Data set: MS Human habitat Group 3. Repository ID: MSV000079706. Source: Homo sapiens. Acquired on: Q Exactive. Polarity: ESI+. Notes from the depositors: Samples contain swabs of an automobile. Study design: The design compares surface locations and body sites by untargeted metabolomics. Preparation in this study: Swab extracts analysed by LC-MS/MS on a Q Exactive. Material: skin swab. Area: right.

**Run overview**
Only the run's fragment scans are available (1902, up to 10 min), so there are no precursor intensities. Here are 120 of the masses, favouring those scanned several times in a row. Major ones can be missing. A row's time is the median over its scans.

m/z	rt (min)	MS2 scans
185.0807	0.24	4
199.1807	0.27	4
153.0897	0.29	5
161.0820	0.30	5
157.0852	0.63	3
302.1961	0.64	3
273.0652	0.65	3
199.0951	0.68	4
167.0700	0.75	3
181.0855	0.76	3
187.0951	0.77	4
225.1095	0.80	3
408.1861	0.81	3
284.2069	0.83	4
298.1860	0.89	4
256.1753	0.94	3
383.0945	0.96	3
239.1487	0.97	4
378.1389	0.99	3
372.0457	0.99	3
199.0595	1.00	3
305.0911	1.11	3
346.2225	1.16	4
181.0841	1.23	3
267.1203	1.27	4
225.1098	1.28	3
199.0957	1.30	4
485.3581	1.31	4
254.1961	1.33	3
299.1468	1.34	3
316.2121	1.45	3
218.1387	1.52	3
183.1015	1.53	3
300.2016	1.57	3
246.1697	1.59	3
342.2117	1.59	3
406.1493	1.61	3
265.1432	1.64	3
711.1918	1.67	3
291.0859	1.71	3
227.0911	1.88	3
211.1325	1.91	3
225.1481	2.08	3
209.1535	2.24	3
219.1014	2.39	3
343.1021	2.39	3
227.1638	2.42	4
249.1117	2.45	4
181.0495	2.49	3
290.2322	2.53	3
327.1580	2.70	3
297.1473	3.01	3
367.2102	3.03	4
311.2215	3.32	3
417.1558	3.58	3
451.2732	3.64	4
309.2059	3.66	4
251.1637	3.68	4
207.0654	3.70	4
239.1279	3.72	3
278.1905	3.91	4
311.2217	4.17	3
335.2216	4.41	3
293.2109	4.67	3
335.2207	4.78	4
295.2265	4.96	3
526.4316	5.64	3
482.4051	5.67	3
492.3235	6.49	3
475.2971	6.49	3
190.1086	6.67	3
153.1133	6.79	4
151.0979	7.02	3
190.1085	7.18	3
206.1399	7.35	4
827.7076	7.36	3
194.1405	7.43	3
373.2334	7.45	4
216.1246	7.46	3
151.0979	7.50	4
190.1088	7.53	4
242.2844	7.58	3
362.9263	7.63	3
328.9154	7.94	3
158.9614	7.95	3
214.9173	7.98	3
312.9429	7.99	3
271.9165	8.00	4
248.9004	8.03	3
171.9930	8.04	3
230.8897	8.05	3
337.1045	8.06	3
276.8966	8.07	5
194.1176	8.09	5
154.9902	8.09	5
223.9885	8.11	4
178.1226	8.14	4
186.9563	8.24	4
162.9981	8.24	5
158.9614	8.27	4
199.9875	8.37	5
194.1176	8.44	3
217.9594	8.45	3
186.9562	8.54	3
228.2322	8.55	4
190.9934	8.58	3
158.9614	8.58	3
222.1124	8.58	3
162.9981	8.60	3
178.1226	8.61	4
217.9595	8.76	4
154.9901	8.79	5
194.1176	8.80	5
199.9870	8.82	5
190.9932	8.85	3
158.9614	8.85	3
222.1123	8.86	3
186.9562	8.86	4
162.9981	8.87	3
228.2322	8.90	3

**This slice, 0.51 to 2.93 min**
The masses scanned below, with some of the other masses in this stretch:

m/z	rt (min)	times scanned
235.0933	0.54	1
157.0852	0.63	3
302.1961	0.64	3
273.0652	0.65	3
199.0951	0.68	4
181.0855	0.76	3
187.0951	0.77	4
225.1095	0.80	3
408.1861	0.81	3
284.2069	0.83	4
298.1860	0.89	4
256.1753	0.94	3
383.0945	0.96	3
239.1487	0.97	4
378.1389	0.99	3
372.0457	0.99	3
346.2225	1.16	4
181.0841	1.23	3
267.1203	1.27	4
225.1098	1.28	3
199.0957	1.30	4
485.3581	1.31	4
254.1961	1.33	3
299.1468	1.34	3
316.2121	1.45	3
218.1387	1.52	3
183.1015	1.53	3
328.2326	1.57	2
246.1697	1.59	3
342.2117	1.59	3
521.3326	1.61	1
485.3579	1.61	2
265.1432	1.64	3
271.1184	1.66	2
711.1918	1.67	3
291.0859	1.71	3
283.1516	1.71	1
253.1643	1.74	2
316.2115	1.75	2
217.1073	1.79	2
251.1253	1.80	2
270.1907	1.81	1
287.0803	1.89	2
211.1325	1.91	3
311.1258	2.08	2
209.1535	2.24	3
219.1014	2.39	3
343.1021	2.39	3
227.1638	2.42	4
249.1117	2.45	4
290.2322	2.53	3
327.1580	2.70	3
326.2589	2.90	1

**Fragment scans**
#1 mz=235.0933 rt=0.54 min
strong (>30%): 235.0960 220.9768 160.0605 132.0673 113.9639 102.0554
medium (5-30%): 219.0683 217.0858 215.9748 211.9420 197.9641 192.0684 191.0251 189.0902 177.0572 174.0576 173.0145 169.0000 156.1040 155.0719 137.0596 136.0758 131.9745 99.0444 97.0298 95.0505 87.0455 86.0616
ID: [M+H]+ of C8H14N2O6, probably Ethylenediaminetriacetic acid, O=C(O)CNCCN(CC(=O)O)CC(=O)O. Much of the strong signal is not assigned to this ion.

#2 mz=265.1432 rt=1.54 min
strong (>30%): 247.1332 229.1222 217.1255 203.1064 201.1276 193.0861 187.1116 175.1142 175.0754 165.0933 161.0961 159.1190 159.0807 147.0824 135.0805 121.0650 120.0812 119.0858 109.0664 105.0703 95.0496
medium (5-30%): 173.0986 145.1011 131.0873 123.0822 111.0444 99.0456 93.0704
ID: Mass differences fit H2O to 247.1332, 2 H2O to 229.1222, CH2O2 + H2O to 201.1276, C6H10O4 to 119.0858. Low-mass fragments fit 145.1011 C11H13+, 121.0650 C8H9O+, 120.0812 C8H10N+, 119.0858 C9H11+, 111.0444 C6H7O2+, 105.0703 C8H9+, 95.0496 C6H7O+, 93.0704 C7H9+. Possible markers: 120.0812 (phenylalanine immonium). No formula scored well. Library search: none.

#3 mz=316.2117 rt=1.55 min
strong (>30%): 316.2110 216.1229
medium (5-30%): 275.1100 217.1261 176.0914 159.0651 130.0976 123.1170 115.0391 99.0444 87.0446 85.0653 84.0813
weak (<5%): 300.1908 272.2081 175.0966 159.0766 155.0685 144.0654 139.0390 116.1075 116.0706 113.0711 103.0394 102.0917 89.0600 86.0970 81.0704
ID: [M+H]+ of C16H29NO5; best candidate, uncertain: COC(=O)CCC(=O)OCCN1C(C)(C)CC(O)CC1(C)C.
Ranked candidates for C16H29NO5 [M+H]+: 0.61 COC(=O)CCC(=O)OCCN1C(C)(C)CC(O)CC1(C)C | 0.06 C=C(CC(=O)OC)OOCCN1C(C)(C)CC(O)CC1(C)C | 0.03 COC(=O)CCC(=O)OCCN1C(C)(C)CCC(O)C1(C)C | 0.30 something else
Peak assignments: 81.0704 = C6H9+ | 84.0813 = C5H10N+ | 85.0653 = C5H9O+ | 87.0446 = C4H7O2+ | 99.0444 = C5H7O2+ | 102.0917 = C5H12NO+ | 115.0391 = C5H7O3+ | 123.1170 = C9H15+ | 159.0651 = C7H11O4+ | 175.0966 = C8H15O4+ | 176.0914 = C7H14NO4+ | 216.1229 = C10H18NO4+ | 316.2110 = C16H30NO5+ precursor

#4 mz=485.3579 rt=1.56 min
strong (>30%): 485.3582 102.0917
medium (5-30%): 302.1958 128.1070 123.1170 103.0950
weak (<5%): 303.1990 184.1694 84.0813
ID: [M+H]+ of C26H48N2O6, probably CC1(C)CC(OC(=O)CCC(=O)OC2CC(C)(C)N(CCO)C(C)(C)C2)CC(C)(C)N1CCO. Class: Piperidines.
Ranked candidates for C26H48N2O6 [M+H]+: 0.72 CC1(C)CC(OC(=O)CCC(=O)OC2CC(C)(C)N(CCO)C(C)(C)C2)CC(C)(C)N1CCO | 0.04 CCON1C(C)(C)CC(OC(=O)CCC(=O)OC2CC(C)(C)N(OCC)C(C)(C)C2)CC1(C)C | 0.24 something else
Peak assignments: 84.0813 = C5H10N+ tetrahydropyridinium (piperidine type) | 102.0917 = C5H12NO+ | 123.1170 = C9H15+ | 128.1070 = C7H14NO+ | 184.1694 = C11H22NO+ (*C1CC(C)(C)N(CCO)C(C)(C)C1) | 302.1958 = C15H28NO5+ (*OC(=O)CCC(=O)OC1CC(C)(C)N(CCO)C(C)(C)C1) | 485.3582 = C26H49N2O6+ precursor

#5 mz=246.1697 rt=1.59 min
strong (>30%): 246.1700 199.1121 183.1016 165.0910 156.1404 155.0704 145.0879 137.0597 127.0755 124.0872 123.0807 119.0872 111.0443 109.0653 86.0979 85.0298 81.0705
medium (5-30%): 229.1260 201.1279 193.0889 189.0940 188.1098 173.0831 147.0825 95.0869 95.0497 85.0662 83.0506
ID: Ion formula C12H24NO4+; adduct and structure open.

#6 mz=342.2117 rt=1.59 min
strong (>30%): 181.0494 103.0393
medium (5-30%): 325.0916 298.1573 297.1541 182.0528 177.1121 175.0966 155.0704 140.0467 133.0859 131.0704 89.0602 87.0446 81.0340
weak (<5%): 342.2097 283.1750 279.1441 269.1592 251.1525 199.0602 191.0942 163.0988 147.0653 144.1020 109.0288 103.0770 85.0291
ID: Ion formula probably C14H32NO8+.
Peak assignments: 81.0340 = C5H5O+ | 87.0446 = C4H7O2+ | 89.0602 = C4H9O2+ | 103.0393 = C4H7O3+ | 109.0288 = C6H5O2+ | 131.0704 = C6H11O3+ | 147.0653 = C6H11O4+ | 155.0704 = C8H11O3+ | 175.0966 = C8H15O4+ | 177.1121 = C8H17O4+ | 181.0494 = C9H9O4+ | 269.1592 = C11H25O7+ (C3H7NO lost) | 279.1441 = C12H23O7+ | 283.1750 = C12H27O7+ (C2H5NO lost) | 297.1541 = C12H25O8+ (C2H7N lost) | 342.2097 = C14H32NO8+ precursor

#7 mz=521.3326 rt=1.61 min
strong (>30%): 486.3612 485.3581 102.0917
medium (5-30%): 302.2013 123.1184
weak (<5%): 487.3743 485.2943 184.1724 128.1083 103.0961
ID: Mass differences fit HCl to 485.3581. Low-mass fragments fit 102.0917 C5H12NO+. No formula scored well. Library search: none.

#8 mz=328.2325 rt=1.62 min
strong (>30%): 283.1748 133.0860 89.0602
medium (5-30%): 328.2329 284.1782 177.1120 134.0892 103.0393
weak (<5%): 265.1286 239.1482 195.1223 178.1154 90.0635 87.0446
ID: [M+NH4]+ of C14H30O7; best candidate, uncertain: CCOCCOCCOCCOCCOCCOCCO. Class: Organooxygen compounds.
Ranked candidates for C14H30O7 [M+NH4]+: 0.62 CCOCCOCCOCCOCCOCCOCCO | 0.38 something else
Peak assignments: 89.0602 = C4H9O2+ | 103.0393 = C4H7O3+ | 177.1120 = C8H17O4+ | 195.1223 = C8H19O5+ | 283.1748 = C12H27O7+ (C2H7N lost) | 328.2329 = C14H34NO7+ precursor

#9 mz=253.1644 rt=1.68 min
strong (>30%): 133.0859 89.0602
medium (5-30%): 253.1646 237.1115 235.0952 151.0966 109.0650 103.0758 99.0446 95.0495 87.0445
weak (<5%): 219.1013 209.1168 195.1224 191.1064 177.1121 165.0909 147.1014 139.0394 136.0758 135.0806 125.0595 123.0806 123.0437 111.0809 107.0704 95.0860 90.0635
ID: C11H25O6+; most likely C11H24O6 as [M+H]+. No structure assigned. A better scan would help confirm this.
Peak assignments: 87.0445 = C4H7O2+ | 89.0602 = C4H9O2+ | 95.0495 = C6H7O+ | 99.0446 = C5H7O2+ | 103.0758 = C5H11O2+ | 109.0650 = C7H9O+ | 111.0809 = C7H11O+ | 123.0806 = C8H11O+ | 147.1014 = C7H15O3+ | 151.0966 = C6H15O4+ | 177.1121 = C8H17O4+ (C3H8O2 lost) | 195.1224 = C8H19O5+ (C3H6O lost) | 253.1646 = C11H25O6+ precursor

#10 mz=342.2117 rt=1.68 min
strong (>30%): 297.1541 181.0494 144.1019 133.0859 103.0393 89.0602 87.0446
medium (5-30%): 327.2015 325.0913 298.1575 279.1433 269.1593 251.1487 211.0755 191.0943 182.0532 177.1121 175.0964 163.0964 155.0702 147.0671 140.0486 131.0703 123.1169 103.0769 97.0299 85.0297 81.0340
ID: Ion formula probably C14H32NO8+.
Peak assignments: 81.0340 = C5H5O+ | 87.0446 = C4H7O2+ | 89.0602 = C4H9O2+ | 103.0393 = C4H7O3+ | 123.1169 = C9H15+ | 131.0703 = C6H11O3+ | 155.0702 = C8H11O3+ | 163.0964 = C7H15O4+ | 175.0964 = C8H15O4+ | 177.1121 = C8H17O4+ | 181.0494 = C9H9O4+ | 251.1487 = C11H23O6+ (C3H9NO2 lost) | 269.1593 = C11H25O7+ (C3H7NO lost) | 279.1433 = C12H23O7+ | 297.1541 = C12H25O8+ (C2H7N lost)

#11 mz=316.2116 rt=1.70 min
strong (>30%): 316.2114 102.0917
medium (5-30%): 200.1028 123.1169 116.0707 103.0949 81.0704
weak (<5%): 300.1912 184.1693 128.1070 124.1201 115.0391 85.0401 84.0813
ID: C16H30NO5+; most likely C16H29NO5 as [M+H]+. No structure assigned.
Ranked candidates for C16H29NO5 [M+H]+: 0.13 COC(=O)CCC(=O)OCCN1C(C)(C)CC(O)CC1(C)C | 0.87 something else
Peak assignments: 81.0704 = C6H9+ | 102.0917 = C5H12NO+ | 115.0391 = C5H7O3+ | 116.0707 = C5H10NO2+ | 123.1169 = C9H15+ | 316.2114 = C16H30NO5+ precursor

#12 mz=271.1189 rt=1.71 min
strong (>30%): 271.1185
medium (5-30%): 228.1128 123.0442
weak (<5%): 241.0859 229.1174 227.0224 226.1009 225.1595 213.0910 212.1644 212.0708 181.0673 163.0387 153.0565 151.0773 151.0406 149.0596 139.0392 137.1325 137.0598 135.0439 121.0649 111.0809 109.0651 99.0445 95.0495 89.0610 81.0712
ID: Mass differences fit HNCO to 228.1128. Formula candidates: C14H15N4O2+ 0.60. Top candidate: [M+H]+ of C14H14N4O2. Assuming C14H15N4O2+: assigned product ions: 228.1128 C13H14N3O+, 212.0708 C13H10NO2+, 149.0596 C9H9O2+, 137.0598 C8H9O2+, 135.0439 C8H7O2+, 123.0442 C7H7O2+, 121.0649 C8H9O+, 111.0809 C7H11O+, 109.0651 C7H9O+, 99.0445 C5H7O2+, 95.0495 C6H7O+. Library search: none.

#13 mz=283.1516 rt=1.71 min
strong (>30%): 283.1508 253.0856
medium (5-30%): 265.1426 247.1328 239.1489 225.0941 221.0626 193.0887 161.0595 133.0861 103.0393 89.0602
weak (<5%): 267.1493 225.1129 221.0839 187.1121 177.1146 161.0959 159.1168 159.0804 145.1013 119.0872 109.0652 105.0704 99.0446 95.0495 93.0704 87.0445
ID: Ion formula probably C13H24NaO5+.

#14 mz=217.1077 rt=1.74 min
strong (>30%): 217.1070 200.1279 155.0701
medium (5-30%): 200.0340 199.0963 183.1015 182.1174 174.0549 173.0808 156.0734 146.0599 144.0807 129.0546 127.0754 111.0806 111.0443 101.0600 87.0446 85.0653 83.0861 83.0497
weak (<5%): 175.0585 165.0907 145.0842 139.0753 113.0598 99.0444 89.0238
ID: Ion formula C10H17O5+; adduct and structure open. A better scan would help confirm this.

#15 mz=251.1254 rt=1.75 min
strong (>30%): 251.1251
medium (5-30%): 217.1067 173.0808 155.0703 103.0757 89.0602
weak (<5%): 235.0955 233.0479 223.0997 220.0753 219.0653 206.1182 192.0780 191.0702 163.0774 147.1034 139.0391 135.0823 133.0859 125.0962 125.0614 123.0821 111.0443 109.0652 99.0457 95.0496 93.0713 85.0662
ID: C12H20NaO4+; most likely C12H20O4 as [M+Na]+. No structure assigned. A better scan would help confirm this.
Peak assignments: 89.0602 = C4H9O2+ | 95.0496 = C6H7O+ | 103.0757 = C5H11O2+ | 109.0652 = C7H9O+ | 111.0443 = C6H7O2+ | 125.0962 = C8H13O+ | 139.0391 = C7H7O3+ | 155.0703 = C8H11O3+ (C4H9NaO lost) | 173.0808 = C8H13O4+ (C4H7Na lost) | 235.0955 = C11H16NaO4+ (CH4 lost) | 251.1251 = C12H20NaO4+ precursor

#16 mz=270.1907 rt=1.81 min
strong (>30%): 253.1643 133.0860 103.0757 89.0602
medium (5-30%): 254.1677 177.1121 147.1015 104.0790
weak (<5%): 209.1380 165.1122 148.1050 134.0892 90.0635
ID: Elutes with scan 9, and together they fit one molecule, C11H24O6, as [M+H]+ there and [M+NH4]+ here. Best structure, with high confidence: 2,5,8,11,14-Pentaoxahexadecan-16-ol, COCCOCCOCCOCCOCCO (C11H24O6, [M+NH4]+).
Ranked candidates for C11H24O6 [M+NH4]+: 0.95 2,5,8,11,14-Pentaoxahexadecan-16-ol, COCCOCCOCCOCCOCCO | 0.05 something else
Peak assignments: 89.0602 = C4H9O2+ | 103.0757 = C5H11O2+ (*CCOCCOC) | 147.1015 = C7H15O3+ (*CCOCCOCCOC) | 177.1121 = C8H17O4+ | 253.1643 = C11H25O6+ (NH3 lost)

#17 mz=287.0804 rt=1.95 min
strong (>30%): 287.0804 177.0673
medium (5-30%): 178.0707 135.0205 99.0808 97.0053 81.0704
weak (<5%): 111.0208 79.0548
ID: [M+H]+ of C9H20O6P2, probably CCC1(COP(C)(=O)OC)COP(C)(=O)OC1.
Ranked candidates for C9H20O6P2 [M+H]+: 0.78 CCC1(COP(C)(=O)OC)COP(C)(=O)OC1 | 0.22 something else
Peak assignments: 81.0704 = C6H9+ | 97.0053 = CH6O3P+ | 99.0808 = C6H11O+ | 111.0208 = C2H8O3P+ | 135.0205 = C4H8O3P+ | 177.0673 = C7H14O3P+ (*CC1(CC)COP(C)(=O)OC1) | 287.0804 = C9H21O6P2+ precursor

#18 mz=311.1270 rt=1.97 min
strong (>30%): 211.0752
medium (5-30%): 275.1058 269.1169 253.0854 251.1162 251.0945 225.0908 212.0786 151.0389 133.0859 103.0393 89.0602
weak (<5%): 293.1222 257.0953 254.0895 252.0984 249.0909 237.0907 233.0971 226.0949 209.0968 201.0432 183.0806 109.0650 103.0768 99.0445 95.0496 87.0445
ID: Ion formula probably C19H19O4+. This spectrum alone may not be enough to confirm it.
Peak assignments: 87.0445 = C4H7O2+ | 103.0393 = C4H7O3+ | 151.0389 = C8H7O3+ | 211.0752 = C14H11O2+ | 225.0908 = C15H13O2+ (C4H6O2 lost) | 249.0909 = C17H13O2+ (C2H6O2 lost) | 253.0854 = C16H13O3+ (C3H6O lost) | 257.0953 = C19H13O+ (3 H2O lost) | 269.1169 = C17H17O3+ (C2H2O lost) | 275.1058 = C19H15O2+ (2 H2O lost)

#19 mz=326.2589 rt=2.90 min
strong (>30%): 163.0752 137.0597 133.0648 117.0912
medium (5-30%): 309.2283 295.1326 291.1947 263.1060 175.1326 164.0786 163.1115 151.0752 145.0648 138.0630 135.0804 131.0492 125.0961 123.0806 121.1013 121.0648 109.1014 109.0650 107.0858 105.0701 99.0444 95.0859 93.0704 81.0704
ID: Low-mass fragments fit 123.0806 C8H11O+, 121.1013 C9H13+, 117.0912 C6H13O2+, 109.1014 C8H13+, 109.0650 C7H9O+, 107.0858 C8H11+, 105.0701 C8H9+, 99.0444 C5H7O2+, 95.0859 C7H11+, 93.0704 C7H9+, 81.0704 C6H9+. No formula scored well. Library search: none.

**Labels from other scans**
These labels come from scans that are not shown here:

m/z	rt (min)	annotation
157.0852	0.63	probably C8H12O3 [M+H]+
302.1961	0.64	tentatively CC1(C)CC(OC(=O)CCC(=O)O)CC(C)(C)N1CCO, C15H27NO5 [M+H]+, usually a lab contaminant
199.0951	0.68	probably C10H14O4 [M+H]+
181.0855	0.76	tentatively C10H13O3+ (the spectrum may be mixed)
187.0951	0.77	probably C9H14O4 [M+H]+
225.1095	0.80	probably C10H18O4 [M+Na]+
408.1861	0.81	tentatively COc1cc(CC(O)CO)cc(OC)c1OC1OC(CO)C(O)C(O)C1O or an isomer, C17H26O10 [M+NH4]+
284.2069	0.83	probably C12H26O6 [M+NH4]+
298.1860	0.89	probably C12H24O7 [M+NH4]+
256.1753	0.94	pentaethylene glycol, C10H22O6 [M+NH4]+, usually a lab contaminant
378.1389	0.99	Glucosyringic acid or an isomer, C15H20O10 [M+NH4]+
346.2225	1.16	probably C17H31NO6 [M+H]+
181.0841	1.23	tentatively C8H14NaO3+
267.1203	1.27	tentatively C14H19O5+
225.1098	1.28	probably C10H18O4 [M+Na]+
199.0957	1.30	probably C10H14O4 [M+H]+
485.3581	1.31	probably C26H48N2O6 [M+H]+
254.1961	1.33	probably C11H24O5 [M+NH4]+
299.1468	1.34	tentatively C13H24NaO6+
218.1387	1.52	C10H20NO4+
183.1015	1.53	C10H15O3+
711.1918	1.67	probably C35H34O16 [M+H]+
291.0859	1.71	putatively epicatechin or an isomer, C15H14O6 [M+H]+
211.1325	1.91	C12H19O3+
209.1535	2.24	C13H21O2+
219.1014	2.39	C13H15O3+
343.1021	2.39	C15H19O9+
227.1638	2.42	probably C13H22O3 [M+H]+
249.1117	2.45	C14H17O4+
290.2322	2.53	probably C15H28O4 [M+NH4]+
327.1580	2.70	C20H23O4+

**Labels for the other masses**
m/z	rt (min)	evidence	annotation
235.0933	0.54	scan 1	likely Ethylenediaminetriacetic acid, C8H14N2O6 [M+H]+ (the spectrum may be mixed)
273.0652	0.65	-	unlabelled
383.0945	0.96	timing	probably [M+Na]+ of the molecule that gives 378.1389 (Glucosyringic acid or an isomer)
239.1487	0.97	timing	probably [M+H]+ of the molecule that gives 256.1753 (pentaethylene glycol), usually a lab contaminant
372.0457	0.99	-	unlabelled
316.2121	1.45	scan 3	tentatively COC(=O)CCC(=O)OCCN1C(C)(C)CC(O)CC1(C)C, C16H29NO5 [M+H]+, usually a lab contaminant
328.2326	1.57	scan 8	tentatively CCOCCOCCOCCOCCOCCOCCO, C14H30O7 [M+NH4]+, usually a lab contaminant
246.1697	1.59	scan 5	probably C12H24NO4+
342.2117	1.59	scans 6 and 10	tentatively C14H32NO8+, in a PEG-type series, so probably a contaminant
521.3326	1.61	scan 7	unlabelled
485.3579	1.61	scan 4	likely CC1(C)CC(OC(=O)CCC(=O)OC2CC(C)(C)N(CCO)C(C)(C)C2)CC(C)(C)N1CCO, C26H48N2O6 [M+H]+, usually a lab contaminant
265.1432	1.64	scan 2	unlabelled
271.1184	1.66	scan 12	unlabelled
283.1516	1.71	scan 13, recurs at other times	tentatively C13H24NaO5+ (perhaps background, or a peak's tail)
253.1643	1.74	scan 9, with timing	probably [M+H]+ of the molecule that gives 270.1907 (2,5,8,11,14-Pentaoxahexadecan-16-ol), usually a lab contaminant
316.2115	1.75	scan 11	probably C16H29NO5 [M+H]+
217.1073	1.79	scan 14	probably C10H17O5+
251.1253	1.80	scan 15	probably C12H20O4 [M+Na]+
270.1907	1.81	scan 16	2,5,8,11,14-Pentaoxahexadecan-16-ol, C11H24O6 [M+NH4]+, usually a lab contaminant
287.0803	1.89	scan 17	likely CCC1(COP(C)(=O)OC)COP(C)(=O)OC1, C9H20O6P2 [M+H]+, usually a lab contaminant
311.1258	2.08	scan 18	tentatively C19H19O4+
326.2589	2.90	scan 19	unlabelled

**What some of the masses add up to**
- At 0.94 min, 2 masses probably come from one molecule, pentaethylene glycol (C10H22O6), usually a lab contaminant: 256.1753 [M+NH4]+ and 239.1487 [M+H]+.
- At 0.99 min, 2 masses probably come from one molecule, Glucosyringic acid or an isomer (C15H20O10): 378.1389 [M+NH4]+ and 383.0945 [M+Na]+.
- At 1.81 min, 2 masses probably come from one molecule, 2,5,8,11,14-Pentaoxahexadecan-16-ol (C11H24O6), usually a lab contaminant: 270.1907 [M+NH4]+ and 253.1643 [M+H]+.